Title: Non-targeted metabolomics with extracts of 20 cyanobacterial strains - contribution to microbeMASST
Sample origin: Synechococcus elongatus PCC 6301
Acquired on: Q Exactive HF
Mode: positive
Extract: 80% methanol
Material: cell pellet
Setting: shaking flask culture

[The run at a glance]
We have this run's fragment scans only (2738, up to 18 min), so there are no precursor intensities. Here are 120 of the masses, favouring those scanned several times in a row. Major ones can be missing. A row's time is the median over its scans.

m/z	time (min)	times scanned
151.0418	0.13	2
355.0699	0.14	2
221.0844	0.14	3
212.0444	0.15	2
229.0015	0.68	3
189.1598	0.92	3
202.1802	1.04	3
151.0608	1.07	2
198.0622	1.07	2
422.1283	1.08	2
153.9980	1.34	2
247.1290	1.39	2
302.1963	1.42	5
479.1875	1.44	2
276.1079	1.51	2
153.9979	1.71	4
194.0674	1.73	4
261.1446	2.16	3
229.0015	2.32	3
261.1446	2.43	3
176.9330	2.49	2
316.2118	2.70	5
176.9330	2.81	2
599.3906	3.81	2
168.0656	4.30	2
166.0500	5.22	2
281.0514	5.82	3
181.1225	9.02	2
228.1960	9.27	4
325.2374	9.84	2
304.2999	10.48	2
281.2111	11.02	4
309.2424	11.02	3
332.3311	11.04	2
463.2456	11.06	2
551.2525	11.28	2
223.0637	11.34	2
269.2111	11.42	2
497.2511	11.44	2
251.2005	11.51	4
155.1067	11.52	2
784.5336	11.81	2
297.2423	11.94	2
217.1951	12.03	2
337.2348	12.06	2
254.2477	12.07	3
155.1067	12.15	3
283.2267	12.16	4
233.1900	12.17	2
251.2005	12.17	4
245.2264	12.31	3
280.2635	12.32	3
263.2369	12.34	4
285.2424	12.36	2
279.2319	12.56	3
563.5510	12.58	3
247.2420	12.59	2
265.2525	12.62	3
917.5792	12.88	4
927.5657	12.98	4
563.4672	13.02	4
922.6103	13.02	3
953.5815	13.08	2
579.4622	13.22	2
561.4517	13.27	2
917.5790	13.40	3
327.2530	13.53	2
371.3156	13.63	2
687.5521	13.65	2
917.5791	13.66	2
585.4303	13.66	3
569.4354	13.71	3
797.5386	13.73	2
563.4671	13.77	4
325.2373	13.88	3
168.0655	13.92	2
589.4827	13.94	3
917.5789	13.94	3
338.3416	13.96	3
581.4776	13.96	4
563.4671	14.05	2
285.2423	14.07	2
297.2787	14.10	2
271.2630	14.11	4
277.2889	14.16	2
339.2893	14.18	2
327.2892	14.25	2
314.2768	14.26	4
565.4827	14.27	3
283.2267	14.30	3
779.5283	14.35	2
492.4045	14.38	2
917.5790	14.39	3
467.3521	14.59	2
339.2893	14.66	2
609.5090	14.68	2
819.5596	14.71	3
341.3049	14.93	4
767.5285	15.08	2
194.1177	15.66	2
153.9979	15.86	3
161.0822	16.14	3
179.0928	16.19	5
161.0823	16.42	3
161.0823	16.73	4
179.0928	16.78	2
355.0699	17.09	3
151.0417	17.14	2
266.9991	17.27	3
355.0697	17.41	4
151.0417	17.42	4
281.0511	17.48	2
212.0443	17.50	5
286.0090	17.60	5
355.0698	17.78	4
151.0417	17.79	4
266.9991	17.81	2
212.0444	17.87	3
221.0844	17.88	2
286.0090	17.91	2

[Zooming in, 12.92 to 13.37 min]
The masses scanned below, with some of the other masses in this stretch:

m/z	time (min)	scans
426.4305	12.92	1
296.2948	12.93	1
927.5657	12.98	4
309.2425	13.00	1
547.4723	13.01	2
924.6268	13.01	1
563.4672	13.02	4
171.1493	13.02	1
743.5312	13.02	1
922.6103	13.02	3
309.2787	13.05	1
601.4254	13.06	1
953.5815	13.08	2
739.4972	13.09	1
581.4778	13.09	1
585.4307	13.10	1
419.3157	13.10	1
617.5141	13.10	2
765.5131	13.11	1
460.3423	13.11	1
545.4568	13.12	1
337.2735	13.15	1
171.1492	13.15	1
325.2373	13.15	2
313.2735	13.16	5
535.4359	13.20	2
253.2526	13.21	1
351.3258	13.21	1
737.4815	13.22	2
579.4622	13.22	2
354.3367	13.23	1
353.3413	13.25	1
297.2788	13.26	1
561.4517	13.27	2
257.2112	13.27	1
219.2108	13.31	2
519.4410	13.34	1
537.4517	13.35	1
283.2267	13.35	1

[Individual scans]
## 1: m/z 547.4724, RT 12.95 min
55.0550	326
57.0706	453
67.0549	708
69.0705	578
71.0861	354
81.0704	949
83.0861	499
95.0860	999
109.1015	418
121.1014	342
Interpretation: The ion is C35H63O4+.
Assigned peaks: m/z 55.0550 C4H7+ | m/z 57.0706 C4H9+ | m/z 67.0549 C5H7+ | m/z 69.0705 C5H9+ | m/z 71.0861 C5H11+ | m/z 81.0704 C6H9+ | m/z 83.0861 C6H11+ | m/z 95.0860 C7H11+ | m/z 109.1015 C8H13+ | m/z 121.1014 C9H13+

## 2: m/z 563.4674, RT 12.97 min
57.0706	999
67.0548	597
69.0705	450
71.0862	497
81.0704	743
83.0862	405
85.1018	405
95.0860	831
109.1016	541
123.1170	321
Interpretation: Ion formula probably C35H63O5+.
Assigned peaks: m/z 57.0706 C4H9+ | m/z 67.0548 C5H7+ | m/z 69.0705 C5H9+ | m/z 71.0862 C5H11+ | m/z 81.0704 C6H9+ | m/z 83.0862 C6H11+ | m/z 85.1018 C6H13+ | m/z 95.0860 C7H11+ | m/z 109.1016 C8H13+ | m/z 123.1170 C9H15+

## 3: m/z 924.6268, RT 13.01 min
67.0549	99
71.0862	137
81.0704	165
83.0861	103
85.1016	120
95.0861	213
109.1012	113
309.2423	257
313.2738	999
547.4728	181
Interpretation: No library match. No formula scored well. Fragments with one fitting formula: 109.1012 C8H13+, 95.0861 C7H11+, 85.1016 C6H13+, 83.0861 C6H11+, 81.0704 C6H9+, 71.0862 C5H11+, 67.0549 C5H7+.

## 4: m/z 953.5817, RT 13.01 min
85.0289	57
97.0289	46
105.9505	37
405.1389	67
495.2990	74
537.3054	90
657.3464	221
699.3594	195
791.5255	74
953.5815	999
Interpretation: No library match. No formula scored well. Fragments with one fitting formula: 97.0289 C5H5O2+, 85.0289 C4H5O2+.

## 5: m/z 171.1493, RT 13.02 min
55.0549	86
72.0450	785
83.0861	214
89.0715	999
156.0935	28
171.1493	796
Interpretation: C9H19N2O+; most likely C9H18N2O as [M+H]+. No structure assigned.
Structure candidates for C9H18N2O [M+H]+, most likely first: 3-Cyclohexyl-1,1-dimethylurea, CN(C)C(=O)NC1CCCCC1: 0.28 | not listed: 0.72
Assigned peaks: m/z 55.0549 C4H7+ | m/z 72.0450 C3H6NO+ (loss of C6H13N) | m/z 83.0861 C6H11+ (loss of C3H8N2O) | m/z 89.0715 C3H9N2O+ (loss of C6H10) | m/z 171.1493 C9H19N2O+ (precursor)

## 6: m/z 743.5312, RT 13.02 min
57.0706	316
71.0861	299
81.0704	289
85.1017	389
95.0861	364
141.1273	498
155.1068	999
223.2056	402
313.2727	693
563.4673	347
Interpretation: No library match. No formula scored well. Fragments with one fitting formula: 155.1068 C9H15O2+, 95.0861 C7H11+, 85.1017 C6H13+, 81.0704 C6H9+, 71.0861 C5H11+.

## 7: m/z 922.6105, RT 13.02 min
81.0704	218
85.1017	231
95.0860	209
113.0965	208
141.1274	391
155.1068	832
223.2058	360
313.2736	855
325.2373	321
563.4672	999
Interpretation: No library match. No formula scored well. Fragments with one fitting formula: 155.1068 C9H15O2+, 141.1274 C9H17O+, 113.0965 C7H13O+, 95.0860 C7H11+, 85.1017 C6H13+, 81.0704 C6H9+.

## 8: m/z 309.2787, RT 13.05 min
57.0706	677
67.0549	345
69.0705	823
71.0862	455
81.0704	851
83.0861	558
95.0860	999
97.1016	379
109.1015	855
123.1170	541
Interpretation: The ion is C20H37O2+. Class: Fatty Acyls.
Assigned peaks: m/z 57.0706 C4H9+ | m/z 67.0549 C5H7+ | m/z 69.0705 C5H9+ | m/z 71.0862 C5H11+ | m/z 81.0704 C6H9+ | m/z 83.0861 C6H11+ | m/z 95.0860 C7H11+ | m/z 97.1016 C7H13+ | m/z 109.1015 C8H13+ | m/z 123.1170 C9H15+

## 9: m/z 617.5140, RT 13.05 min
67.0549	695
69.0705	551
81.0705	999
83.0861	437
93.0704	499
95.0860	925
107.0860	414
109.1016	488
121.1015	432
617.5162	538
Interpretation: Ion formula probably C39H69O5+.
Assigned peaks: m/z 67.0549 C5H7+ | m/z 69.0705 C5H9+ | m/z 81.0705 C6H9+ | m/z 83.0861 C6H11+ | m/z 93.0704 C7H9+ | m/z 95.0860 C7H11+ | m/z 107.0860 C8H11+ | m/z 109.1016 C8H13+ | m/z 121.1015 C9H13+ | m/z 617.5162 C39H69O5+ (precursor)

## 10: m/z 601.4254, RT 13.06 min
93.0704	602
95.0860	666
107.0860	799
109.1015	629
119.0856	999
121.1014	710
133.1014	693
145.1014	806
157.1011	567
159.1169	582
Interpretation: The ion is C40H57O4+.
Assigned peaks: m/z 93.0704 C7H9+ | m/z 95.0860 C7H11+ | m/z 107.0860 C8H11+ | m/z 109.1015 C8H13+ | m/z 119.0856 C9H11+ | m/z 121.1014 C9H13+ | m/z 133.1014 C10H13+ | m/z 145.1014 C11H13+ | m/z 157.1011 C12H13+ | m/z 159.1169 C12H15+

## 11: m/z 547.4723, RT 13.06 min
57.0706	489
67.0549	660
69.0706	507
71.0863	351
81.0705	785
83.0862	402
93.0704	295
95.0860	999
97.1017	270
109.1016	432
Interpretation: The ion is C35H63O4+. Class: Glycerolipids.
Assigned peaks: m/z 57.0706 C4H9+ | m/z 67.0549 C5H7+ | m/z 69.0706 C5H9+ | m/z 71.0863 C5H11+ | m/z 81.0705 C6H9+ | m/z 83.0862 C6H11+ | m/z 93.0704 C7H9+ | m/z 95.0860 C7H11+ | m/z 97.1017 C7H13+ | m/z 109.1016 C8H13+

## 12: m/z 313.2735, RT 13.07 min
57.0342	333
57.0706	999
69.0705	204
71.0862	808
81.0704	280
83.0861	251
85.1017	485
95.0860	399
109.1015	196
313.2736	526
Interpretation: Probably MG 16:0, C19H38O4, as [M+H-H2O]+.
Assigned peaks: m/z 57.0342 C3H5O+ | m/z 57.0706 C4H9+ | m/z 69.0705 C5H9+ | m/z 71.0862 C5H11+ | m/z 81.0704 C6H9+ | m/z 83.0861 C6H11+ | m/z 85.1017 C6H13+ | m/z 95.0860 C7H11+ | m/z 109.1015 C8H13+ | m/z 313.2736 C19H37O3+ (precursor)

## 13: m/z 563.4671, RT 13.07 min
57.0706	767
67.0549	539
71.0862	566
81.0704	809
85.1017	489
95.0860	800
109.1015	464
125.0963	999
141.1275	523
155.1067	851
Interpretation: Ion formula probably C35H63O5+.
Assigned peaks: m/z 57.0706 C4H9+ | m/z 67.0549 C5H7+ | m/z 71.0862 C5H11+ | m/z 81.0704 C6H9+ | m/z 85.1017 C6H13+ | m/z 95.0860 C7H11+ | m/z 109.1015 C8H13+ | m/z 125.0963 C8H13O+ | m/z 141.1275 C9H17O+ | m/z 155.1067 C9H15O2+

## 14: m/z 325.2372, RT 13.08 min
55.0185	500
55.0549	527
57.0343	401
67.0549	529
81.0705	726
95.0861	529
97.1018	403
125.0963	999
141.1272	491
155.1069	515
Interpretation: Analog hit: MG 16:1 | [M+H-H2O]+ | delta +13.9793 | +O -H2. That gives C19H33O4+. Reads as CH2 oxidized to a carbonyl. The formula is firmer than the structure.
Assigned peaks: m/z 55.0549 C4H7+ | m/z 57.0343 C3H5O+ | m/z 67.0549 C5H7+ | m/z 81.0705 C6H9+ | m/z 95.0861 C7H11+ | m/z 97.1018 C7H13+ | m/z 125.0963 C8H13O+ | m/z 141.1272 C9H17O+ | m/z 155.1069 C9H15O2+

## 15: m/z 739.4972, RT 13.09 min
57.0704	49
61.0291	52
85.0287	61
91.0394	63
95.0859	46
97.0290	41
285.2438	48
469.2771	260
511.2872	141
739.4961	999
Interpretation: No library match. No formula scored well. Fragments with one fitting formula: 97.0290 C5H5O2+, 95.0859 C7H11+, 91.0394 C3H7O3+, 85.0287 C4H5O2+, 57.0704 C4H9+.

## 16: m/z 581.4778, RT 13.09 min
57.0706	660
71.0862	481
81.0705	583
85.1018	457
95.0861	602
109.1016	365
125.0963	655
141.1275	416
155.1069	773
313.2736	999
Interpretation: Ion formula probably C35H65O6+.
Assigned peaks: m/z 57.0706 C4H9+ | m/z 71.0862 C5H11+ | m/z 81.0705 C6H9+ | m/z 85.1018 C6H13+ | m/z 95.0861 C7H11+ | m/z 109.1016 C8H13+ | m/z 125.0963 C8H13O+ | m/z 141.1275 C9H17O+ | m/z 155.1069 C9H15O2+

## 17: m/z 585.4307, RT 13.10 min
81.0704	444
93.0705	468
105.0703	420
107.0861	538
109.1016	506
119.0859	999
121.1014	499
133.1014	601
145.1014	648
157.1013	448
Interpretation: Tentative: Antheraxanthin (C40H56O3, [M+H]+), CC(C=CC=C(C)C=CC1=C(C)CC(O)CC1(C)C)=CC=CC=C(C)C=CC=C(C)C=CC12OC1(C)CC(O)CC2(C)C, or a close isomer.
Assigned peaks: m/z 93.0705 C7H9+ | m/z 105.0703 C8H9+ | m/z 107.0861 C8H11+ | m/z 109.1016 C8H13+ | m/z 119.0859 C9H11+ | m/z 121.1014 C9H13+ | m/z 133.1014 C10H13+ | m/z 145.1014 C11H13+ | m/z 157.1013 C12H13+

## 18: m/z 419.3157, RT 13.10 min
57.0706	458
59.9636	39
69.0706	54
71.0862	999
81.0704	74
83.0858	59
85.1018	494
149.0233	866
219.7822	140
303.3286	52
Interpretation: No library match. No formula scored well. Fragments with one fitting formula: 85.1018 C6H13+, 83.0858 C6H11+, 81.0704 C6H9+, 71.0862 C5H11+, 69.0706 C5H9+.

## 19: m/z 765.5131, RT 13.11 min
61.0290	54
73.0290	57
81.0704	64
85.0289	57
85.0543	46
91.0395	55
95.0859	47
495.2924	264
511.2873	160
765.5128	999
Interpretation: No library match. No formula scored well. Fragments with one fitting formula: 95.0859 C7H11+, 91.0395 C3H7O3+, 85.0289 C4H5O2+, 81.0704 C6H9+, 73.0290 C3H5O2+, 61.0290 C2H5O2+.

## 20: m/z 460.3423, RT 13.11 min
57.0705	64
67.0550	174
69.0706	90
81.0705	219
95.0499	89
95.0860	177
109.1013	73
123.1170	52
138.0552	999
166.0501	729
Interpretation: Ion formula probably C28H46NO4+.
Assigned peaks: m/z 57.0705 C4H9+ | m/z 67.0550 C5H7+ | m/z 69.0706 C5H9+ | m/z 81.0705 C6H9+ | m/z 95.0499 C6H7O+ | m/z 95.0860 C7H11+ | m/z 109.1013 C8H13+ | m/z 123.1170 C9H15+ | m/z 138.0552 C7H8NO2+ | m/z 166.0501 C8H8NO3+

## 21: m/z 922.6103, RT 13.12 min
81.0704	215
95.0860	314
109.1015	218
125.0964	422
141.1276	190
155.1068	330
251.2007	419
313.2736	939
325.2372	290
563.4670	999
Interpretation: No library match. No formula scored well. Fragments with one fitting formula: 155.1068 C9H15O2+, 141.1276 C9H17O+, 125.0964 C8H13O+, 109.1015 C8H13+, 95.0860 C7H11+, 81.0704 C6H9+.

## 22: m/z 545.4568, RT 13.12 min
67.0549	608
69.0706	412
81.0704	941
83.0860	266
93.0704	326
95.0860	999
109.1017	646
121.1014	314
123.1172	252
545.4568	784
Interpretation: Ion formula probably C35H61O4+.
Assigned peaks: m/z 67.0549 C5H7+ | m/z 69.0706 C5H9+ | m/z 81.0704 C6H9+ | m/z 83.0860 C6H11+ | m/z 93.0704 C7H9+ | m/z 95.0860 C7H11+ | m/z 109.1017 C8H13+ | m/z 121.1014 C9H13+ | m/z 123.1172 C9H15+ | m/z 545.4568 C35H61O4+ (precursor)

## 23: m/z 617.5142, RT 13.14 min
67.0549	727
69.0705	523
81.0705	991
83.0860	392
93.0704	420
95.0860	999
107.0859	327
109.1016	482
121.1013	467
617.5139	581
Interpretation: Ion formula probably C39H69O5+.
Assigned peaks: m/z 67.0549 C5H7+ | m/z 69.0705 C5H9+ | m/z 81.0705 C6H9+ | m/z 83.0860 C6H11+ | m/z 93.0704 C7H9+ | m/z 95.0860 C7H11+ | m/z 107.0859 C8H11+ | m/z 109.1016 C8H13+ | m/z 121.1013 C9H13+ | m/z 617.5139 C39H69O5+ (precursor)

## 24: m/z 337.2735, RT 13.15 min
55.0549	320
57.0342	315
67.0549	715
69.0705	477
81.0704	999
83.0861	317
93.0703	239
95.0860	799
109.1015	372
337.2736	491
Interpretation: The ion is C21H37O3+.
Assigned peaks: m/z 55.0549 C4H7+ | m/z 57.0342 C3H5O+ | m/z 67.0549 C5H7+ | m/z 69.0705 C5H9+ | m/z 81.0704 C6H9+ | m/z 83.0861 C6H11+ | m/z 93.0703 C7H9+ | m/z 95.0860 C7H11+ | m/z 109.1015 C8H13+ | m/z 337.2736 C21H37O3+ (precursor)

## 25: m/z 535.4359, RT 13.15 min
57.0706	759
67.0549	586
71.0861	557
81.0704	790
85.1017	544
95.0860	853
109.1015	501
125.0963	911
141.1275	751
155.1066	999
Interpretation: Ion formula probably C33H59O5+.
Assigned peaks: m/z 57.0706 C4H9+ | m/z 67.0549 C5H7+ | m/z 71.0861 C5H11+ | m/z 81.0704 C6H9+ | m/z 85.1017 C6H13+ | m/z 95.0860 C7H11+ | m/z 109.1015 C8H13+ | m/z 125.0963 C8H13O+ | m/z 141.1275 C9H17O+ | m/z 155.1066 C9H15O2+

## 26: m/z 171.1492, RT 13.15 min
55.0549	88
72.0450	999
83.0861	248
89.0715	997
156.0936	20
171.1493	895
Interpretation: C9H19N2O+; most likely C9H18N2O as [M+H]+. No structure assigned.
Structure candidates for C9H18N2O [M+H]+, most likely first: 3-Cyclohexyl-1,1-dimethylurea, CN(C)C(=O)NC1CCCCC1: 0.28 | not listed: 0.72
Assigned peaks: m/z 55.0549 C4H7+ | m/z 72.0450 C3H6NO+ (loss of C6H13N) | m/z 83.0861 C6H11+ (loss of C3H8N2O) | m/z 89.0715 C3H9N2O+ (loss of C6H10) | m/z 171.1493 C9H19N2O+ (precursor)

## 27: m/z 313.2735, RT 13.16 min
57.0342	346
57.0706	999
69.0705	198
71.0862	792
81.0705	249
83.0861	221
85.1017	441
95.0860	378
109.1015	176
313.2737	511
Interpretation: Probably MG 16:0, C19H38O4, as [M+H-H2O]+.
Assigned peaks: m/z 57.0342 C3H5O+ | m/z 57.0706 C4H9+ | m/z 69.0705 C5H9+ | m/z 71.0862 C5H11+ | m/z 81.0705 C6H9+ | m/z 83.0861 C6H11+ | m/z 85.1017 C6H13+ | m/z 95.0860 C7H11+ | m/z 109.1015 C8H13+ | m/z 313.2737 C19H37O3+ (precursor)

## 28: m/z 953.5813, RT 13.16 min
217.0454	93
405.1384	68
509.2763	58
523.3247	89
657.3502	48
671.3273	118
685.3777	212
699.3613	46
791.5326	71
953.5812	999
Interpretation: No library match. No formula scored well. Losses from the precursor: C6H10O5 to 791.5326.

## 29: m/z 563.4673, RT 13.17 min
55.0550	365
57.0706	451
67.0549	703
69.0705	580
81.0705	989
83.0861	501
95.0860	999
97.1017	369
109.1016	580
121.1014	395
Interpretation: The ion is C35H63O5+.
Assigned peaks: m/z 55.0550 C4H7+ | m/z 57.0706 C4H9+ | m/z 67.0549 C5H7+ | m/z 69.0705 C5H9+ | m/z 81.0705 C6H9+ | m/z 83.0861 C6H11+ | m/z 95.0860 C7H11+ | m/z 97.1017 C7H13+ | m/z 109.1016 C8H13+ | m/z 121.1014 C9H13+

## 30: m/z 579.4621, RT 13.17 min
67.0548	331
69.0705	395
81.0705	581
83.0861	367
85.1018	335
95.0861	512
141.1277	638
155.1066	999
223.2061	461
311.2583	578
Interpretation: Ion formula probably C35H63O6+.
Assigned peaks: m/z 67.0548 C5H7+ | m/z 69.0705 C5H9+ | m/z 81.0705 C6H9+ | m/z 83.0861 C6H11+ | m/z 85.1018 C6H13+ | m/z 95.0861 C7H11+ | m/z 141.1277 C9H17O+ | m/z 155.1066 C9H15O2+ | m/z 223.2061 C15H27O+ | m/z 311.2583 C19H35O3+

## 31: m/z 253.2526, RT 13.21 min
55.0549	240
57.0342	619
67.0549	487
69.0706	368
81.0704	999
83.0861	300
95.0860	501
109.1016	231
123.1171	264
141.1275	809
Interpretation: C17H33O+; most likely C17H32O as [M+H]+. No structure assigned.
Structure candidates for C17H32O [M+H]+, most likely first: heptadec-8-en-7-one, CCCCCCCCC=CC(=O)CCCCCC (in silico): 0.08 | Siphonarienone, CCCC(C)CC(C)CC(C)C=C(C)C(=O)CC: 0.03 | not listed: 0.89
Assigned peaks: m/z 55.0549 C4H7+ | m/z 57.0342 C3H5O+ | m/z 67.0549 C5H7+ | m/z 69.0706 C5H9+ | m/z 81.0704 C6H9+ | m/z 83.0861 C6H11+ | m/z 95.0860 C7H11+ | m/z 109.1016 C8H13+ | m/z 123.1171 C9H15+ | m/z 141.1275 C9H17O+

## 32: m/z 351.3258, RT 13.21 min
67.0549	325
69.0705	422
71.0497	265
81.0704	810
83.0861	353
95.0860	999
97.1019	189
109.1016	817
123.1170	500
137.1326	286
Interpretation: Ion formula probably C23H43O2+.
Assigned peaks: m/z 67.0549 C5H7+ | m/z 69.0705 C5H9+ | m/z 71.0497 C4H7O+ | m/z 81.0704 C6H9+ | m/z 83.0861 C6H11+ | m/z 95.0860 C7H11+ | m/z 97.1019 C7H13+ | m/z 109.1016 C8H13+ | m/z 123.1170 C9H15+ | m/z 137.1326 C10H17+

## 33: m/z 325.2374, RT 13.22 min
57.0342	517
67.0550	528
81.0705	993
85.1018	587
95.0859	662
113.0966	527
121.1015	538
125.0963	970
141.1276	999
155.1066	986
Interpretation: The ion is C19H33O4+.
Assigned peaks: m/z 57.0342 C3H5O+ | m/z 67.0550 C5H7+ | m/z 81.0705 C6H9+ | m/z 85.1018 C6H13+ | m/z 95.0859 C7H11+ | m/z 113.0966 C7H13O+ | m/z 121.1015 C9H13+ | m/z 125.0963 C8H13O+ | m/z 141.1276 C9H17O+ | m/z 155.1066 C9H15O2+

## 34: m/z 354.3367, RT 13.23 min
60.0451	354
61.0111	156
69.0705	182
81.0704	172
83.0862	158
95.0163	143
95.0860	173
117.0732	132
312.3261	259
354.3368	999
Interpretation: The ion is C22H44NO2+.
Assigned peaks: m/z 60.0451 C2H6NO+ | m/z 69.0705 C5H9+ | m/z 81.0704 C6H9+ | m/z 83.0862 C6H11+ | m/z 95.0860 C7H11+ | m/z 354.3368 C22H44NO2+ (precursor)

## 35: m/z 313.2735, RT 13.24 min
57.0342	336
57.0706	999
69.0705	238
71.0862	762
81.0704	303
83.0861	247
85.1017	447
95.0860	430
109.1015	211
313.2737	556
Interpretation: Probably MG 16:0, C19H38O4, as [M+H-H2O]+.
Assigned peaks: m/z 57.0342 C3H5O+ | m/z 57.0706 C4H9+ | m/z 69.0705 C5H9+ | m/z 71.0862 C5H11+ | m/z 81.0704 C6H9+ | m/z 83.0861 C6H11+ | m/z 85.1017 C6H13+ | m/z 95.0860 C7H11+ | m/z 109.1015 C8H13+ | m/z 313.2737 C19H37O3+ (precursor)

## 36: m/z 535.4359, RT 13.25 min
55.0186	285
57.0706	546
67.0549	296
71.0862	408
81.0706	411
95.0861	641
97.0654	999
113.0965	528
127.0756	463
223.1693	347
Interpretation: Ion formula probably C33H59O5+.
Assigned peaks: m/z 55.0186 C3H3O+ | m/z 57.0706 C4H9+ | m/z 67.0549 C5H7+ | m/z 71.0862 C5H11+ | m/z 81.0706 C6H9+ | m/z 95.0861 C7H11+ | m/z 97.0654 C6H9O+ | m/z 113.0965 C7H13O+ | m/z 127.0756 C7H11O2+ | m/z 223.1693 C14H23O2+

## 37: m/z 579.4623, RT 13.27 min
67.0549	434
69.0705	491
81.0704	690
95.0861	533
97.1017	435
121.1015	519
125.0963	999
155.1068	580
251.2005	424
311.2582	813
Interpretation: Ion formula probably C35H63O6+.
Assigned peaks: m/z 67.0549 C5H7+ | m/z 69.0705 C5H9+ | m/z 81.0704 C6H9+ | m/z 95.0861 C7H11+ | m/z 97.1017 C7H13+ | m/z 121.1015 C9H13+ | m/z 125.0963 C8H13O+ | m/z 155.1068 C9H15O2+ | m/z 251.2005 C16H27O2+ | m/z 311.2582 C19H35O3+

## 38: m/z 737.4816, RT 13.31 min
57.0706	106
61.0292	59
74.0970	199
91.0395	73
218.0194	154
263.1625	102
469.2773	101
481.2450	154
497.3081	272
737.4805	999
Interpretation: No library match. No formula scored well. Fragments with one fitting formula: 91.0395 C3H7O3+, 74.0970 C4H12N+.

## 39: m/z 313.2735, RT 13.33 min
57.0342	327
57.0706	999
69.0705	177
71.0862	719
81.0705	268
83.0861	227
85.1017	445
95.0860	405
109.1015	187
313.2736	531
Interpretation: Probably MG 16:0, C19H38O4, as [M+H-H2O]+.
Assigned peaks: m/z 57.0342 C3H5O+ | m/z 57.0706 C4H9+ | m/z 69.0705 C5H9+ | m/z 71.0862 C5H11+ | m/z 81.0705 C6H9+ | m/z 83.0861 C6H11+ | m/z 85.1017 C6H13+ | m/z 95.0860 C7H11+ | m/z 109.1015 C8H13+ | m/z 313.2736 C19H37O3+ (precursor)

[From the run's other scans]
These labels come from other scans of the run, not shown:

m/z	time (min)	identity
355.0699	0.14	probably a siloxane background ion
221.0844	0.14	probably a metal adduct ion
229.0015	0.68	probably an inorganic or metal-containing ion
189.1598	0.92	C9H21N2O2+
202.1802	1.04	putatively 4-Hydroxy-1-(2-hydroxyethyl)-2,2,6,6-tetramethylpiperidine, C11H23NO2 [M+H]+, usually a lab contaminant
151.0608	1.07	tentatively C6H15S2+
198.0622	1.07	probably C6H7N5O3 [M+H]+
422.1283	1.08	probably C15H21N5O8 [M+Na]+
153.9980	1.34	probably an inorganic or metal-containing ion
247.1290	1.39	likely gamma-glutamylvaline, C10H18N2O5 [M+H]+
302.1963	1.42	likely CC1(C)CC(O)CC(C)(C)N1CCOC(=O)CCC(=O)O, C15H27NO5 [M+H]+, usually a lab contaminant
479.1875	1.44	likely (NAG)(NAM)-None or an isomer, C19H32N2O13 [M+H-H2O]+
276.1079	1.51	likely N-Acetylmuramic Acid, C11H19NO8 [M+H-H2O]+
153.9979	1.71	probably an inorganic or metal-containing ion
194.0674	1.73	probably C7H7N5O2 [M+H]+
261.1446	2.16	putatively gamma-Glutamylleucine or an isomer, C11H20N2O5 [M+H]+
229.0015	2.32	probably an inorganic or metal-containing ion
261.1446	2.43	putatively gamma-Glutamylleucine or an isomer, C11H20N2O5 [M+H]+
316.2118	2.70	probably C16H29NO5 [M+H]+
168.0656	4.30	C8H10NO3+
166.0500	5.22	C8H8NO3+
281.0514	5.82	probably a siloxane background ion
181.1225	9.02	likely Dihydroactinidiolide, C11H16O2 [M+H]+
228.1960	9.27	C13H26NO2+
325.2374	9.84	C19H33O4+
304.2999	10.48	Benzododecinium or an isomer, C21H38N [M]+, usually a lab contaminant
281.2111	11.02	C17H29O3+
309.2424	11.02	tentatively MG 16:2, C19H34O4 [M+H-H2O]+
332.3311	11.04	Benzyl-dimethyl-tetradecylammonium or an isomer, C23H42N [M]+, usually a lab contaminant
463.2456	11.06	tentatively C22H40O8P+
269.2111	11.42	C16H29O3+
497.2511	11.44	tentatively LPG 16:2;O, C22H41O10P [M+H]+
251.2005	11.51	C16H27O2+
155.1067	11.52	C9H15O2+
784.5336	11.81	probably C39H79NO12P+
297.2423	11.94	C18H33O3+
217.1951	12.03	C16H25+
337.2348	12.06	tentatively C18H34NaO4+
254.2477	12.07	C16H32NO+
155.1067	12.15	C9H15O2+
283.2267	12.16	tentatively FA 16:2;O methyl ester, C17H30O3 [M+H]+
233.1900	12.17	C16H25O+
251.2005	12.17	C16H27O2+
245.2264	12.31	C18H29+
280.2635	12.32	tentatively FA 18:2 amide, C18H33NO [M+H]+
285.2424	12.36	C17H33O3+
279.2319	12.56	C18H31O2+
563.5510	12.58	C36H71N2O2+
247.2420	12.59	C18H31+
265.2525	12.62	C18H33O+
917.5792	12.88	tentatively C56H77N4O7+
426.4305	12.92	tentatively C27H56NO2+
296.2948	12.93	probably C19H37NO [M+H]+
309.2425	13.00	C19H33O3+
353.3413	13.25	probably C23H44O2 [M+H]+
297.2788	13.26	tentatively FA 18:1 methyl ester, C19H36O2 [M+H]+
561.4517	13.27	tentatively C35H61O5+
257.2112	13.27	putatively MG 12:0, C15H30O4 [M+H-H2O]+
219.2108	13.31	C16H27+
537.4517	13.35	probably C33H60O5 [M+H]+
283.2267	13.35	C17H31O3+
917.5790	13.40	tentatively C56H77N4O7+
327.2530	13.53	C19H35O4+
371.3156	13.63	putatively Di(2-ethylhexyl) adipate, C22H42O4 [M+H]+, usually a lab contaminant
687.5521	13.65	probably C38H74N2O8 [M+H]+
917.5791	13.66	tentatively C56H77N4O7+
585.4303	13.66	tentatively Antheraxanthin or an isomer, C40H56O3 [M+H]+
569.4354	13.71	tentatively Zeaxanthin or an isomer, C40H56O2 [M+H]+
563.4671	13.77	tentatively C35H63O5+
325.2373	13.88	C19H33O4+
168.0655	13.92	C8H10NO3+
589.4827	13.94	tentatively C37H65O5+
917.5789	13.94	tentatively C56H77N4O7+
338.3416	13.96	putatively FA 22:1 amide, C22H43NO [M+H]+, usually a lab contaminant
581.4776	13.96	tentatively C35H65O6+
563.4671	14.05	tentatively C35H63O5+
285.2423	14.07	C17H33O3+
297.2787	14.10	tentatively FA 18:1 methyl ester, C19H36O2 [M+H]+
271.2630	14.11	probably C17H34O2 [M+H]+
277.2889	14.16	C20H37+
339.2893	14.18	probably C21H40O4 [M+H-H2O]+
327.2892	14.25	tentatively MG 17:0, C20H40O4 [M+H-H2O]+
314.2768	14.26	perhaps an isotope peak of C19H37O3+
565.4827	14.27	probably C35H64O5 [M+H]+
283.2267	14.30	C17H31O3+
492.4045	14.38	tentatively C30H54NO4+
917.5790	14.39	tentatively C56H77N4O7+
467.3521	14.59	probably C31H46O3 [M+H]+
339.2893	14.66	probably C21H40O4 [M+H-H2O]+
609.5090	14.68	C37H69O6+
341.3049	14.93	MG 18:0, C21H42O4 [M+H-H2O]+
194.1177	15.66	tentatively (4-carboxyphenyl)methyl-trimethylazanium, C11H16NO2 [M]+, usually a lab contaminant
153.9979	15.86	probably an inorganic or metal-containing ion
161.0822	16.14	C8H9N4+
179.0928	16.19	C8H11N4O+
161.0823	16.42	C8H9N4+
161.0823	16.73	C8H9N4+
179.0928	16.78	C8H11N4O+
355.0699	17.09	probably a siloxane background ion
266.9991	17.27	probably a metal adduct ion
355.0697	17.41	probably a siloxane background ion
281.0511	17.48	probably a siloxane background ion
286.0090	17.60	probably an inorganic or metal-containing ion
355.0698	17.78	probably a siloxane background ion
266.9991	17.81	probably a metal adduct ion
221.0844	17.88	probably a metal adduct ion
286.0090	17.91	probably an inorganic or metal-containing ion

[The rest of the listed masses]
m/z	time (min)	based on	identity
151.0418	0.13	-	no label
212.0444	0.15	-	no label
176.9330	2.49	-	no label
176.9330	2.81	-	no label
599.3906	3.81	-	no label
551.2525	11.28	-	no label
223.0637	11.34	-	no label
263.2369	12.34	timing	probably [M+H-NH3]+ of the molecule that gives 280.2635 (tentatively FA 18:2 amide)
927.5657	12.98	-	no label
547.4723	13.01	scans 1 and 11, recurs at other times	C35H63O4+ (perhaps background, or a peak's tail)
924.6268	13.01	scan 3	no label
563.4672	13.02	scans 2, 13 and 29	tentatively C35H63O5+
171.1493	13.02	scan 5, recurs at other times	probably C9H18N2O [M+H]+ (perhaps background, or a peak's tail)
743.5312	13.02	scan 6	no label
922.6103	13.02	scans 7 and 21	no label
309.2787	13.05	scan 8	C20H37O2+
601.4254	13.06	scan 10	C40H57O4+
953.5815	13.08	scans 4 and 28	no label
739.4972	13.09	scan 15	no label
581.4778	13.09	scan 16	tentatively C35H65O6+
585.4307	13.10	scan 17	tentatively Antheraxanthin or an isomer, C40H56O3 [M+H]+
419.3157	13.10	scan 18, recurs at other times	no label (perhaps background, or a peak's tail)
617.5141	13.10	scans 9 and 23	tentatively C39H69O5+
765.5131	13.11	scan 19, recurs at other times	no label (perhaps background, or a peak's tail)
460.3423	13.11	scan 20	tentatively C28H46NO4+
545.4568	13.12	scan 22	tentatively C35H61O4+
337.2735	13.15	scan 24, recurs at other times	C21H37O3+ (perhaps background, or a peak's tail)
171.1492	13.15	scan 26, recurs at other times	probably C9H18N2O [M+H]+ (perhaps background, or a peak's tail)
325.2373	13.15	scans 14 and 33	C19H33O4+
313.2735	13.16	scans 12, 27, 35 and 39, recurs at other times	likely MG 16:0, C19H38O4 [M+H-H2O]+ (perhaps background, or a peak's tail)
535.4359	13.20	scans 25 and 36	tentatively C33H59O5+
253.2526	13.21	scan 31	probably C17H32O [M+H]+
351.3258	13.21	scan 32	tentatively C23H43O2+
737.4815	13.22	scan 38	no label
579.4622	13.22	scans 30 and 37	tentatively C35H63O6+
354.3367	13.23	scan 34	C22H44NO2+
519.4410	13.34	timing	probably [M+H-H2O]+ of the molecule that gives 537.4517 (C33H60O5)
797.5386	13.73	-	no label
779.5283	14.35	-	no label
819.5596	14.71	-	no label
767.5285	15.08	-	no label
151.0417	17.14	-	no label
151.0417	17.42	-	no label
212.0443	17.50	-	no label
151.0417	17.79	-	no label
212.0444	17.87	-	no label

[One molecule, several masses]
- At 12.32 min, 2 masses probably come from one molecule, tentatively FA 18:2 amide (C18H33NO): 280.2635 [M+H]+ and 263.2369 [M+H-NH3]+.
- At 13.35 min, 2 masses probably come from one molecule, C33H60O5: 537.4517 [M+H]+ and 519.4410 [M+H-H2O]+.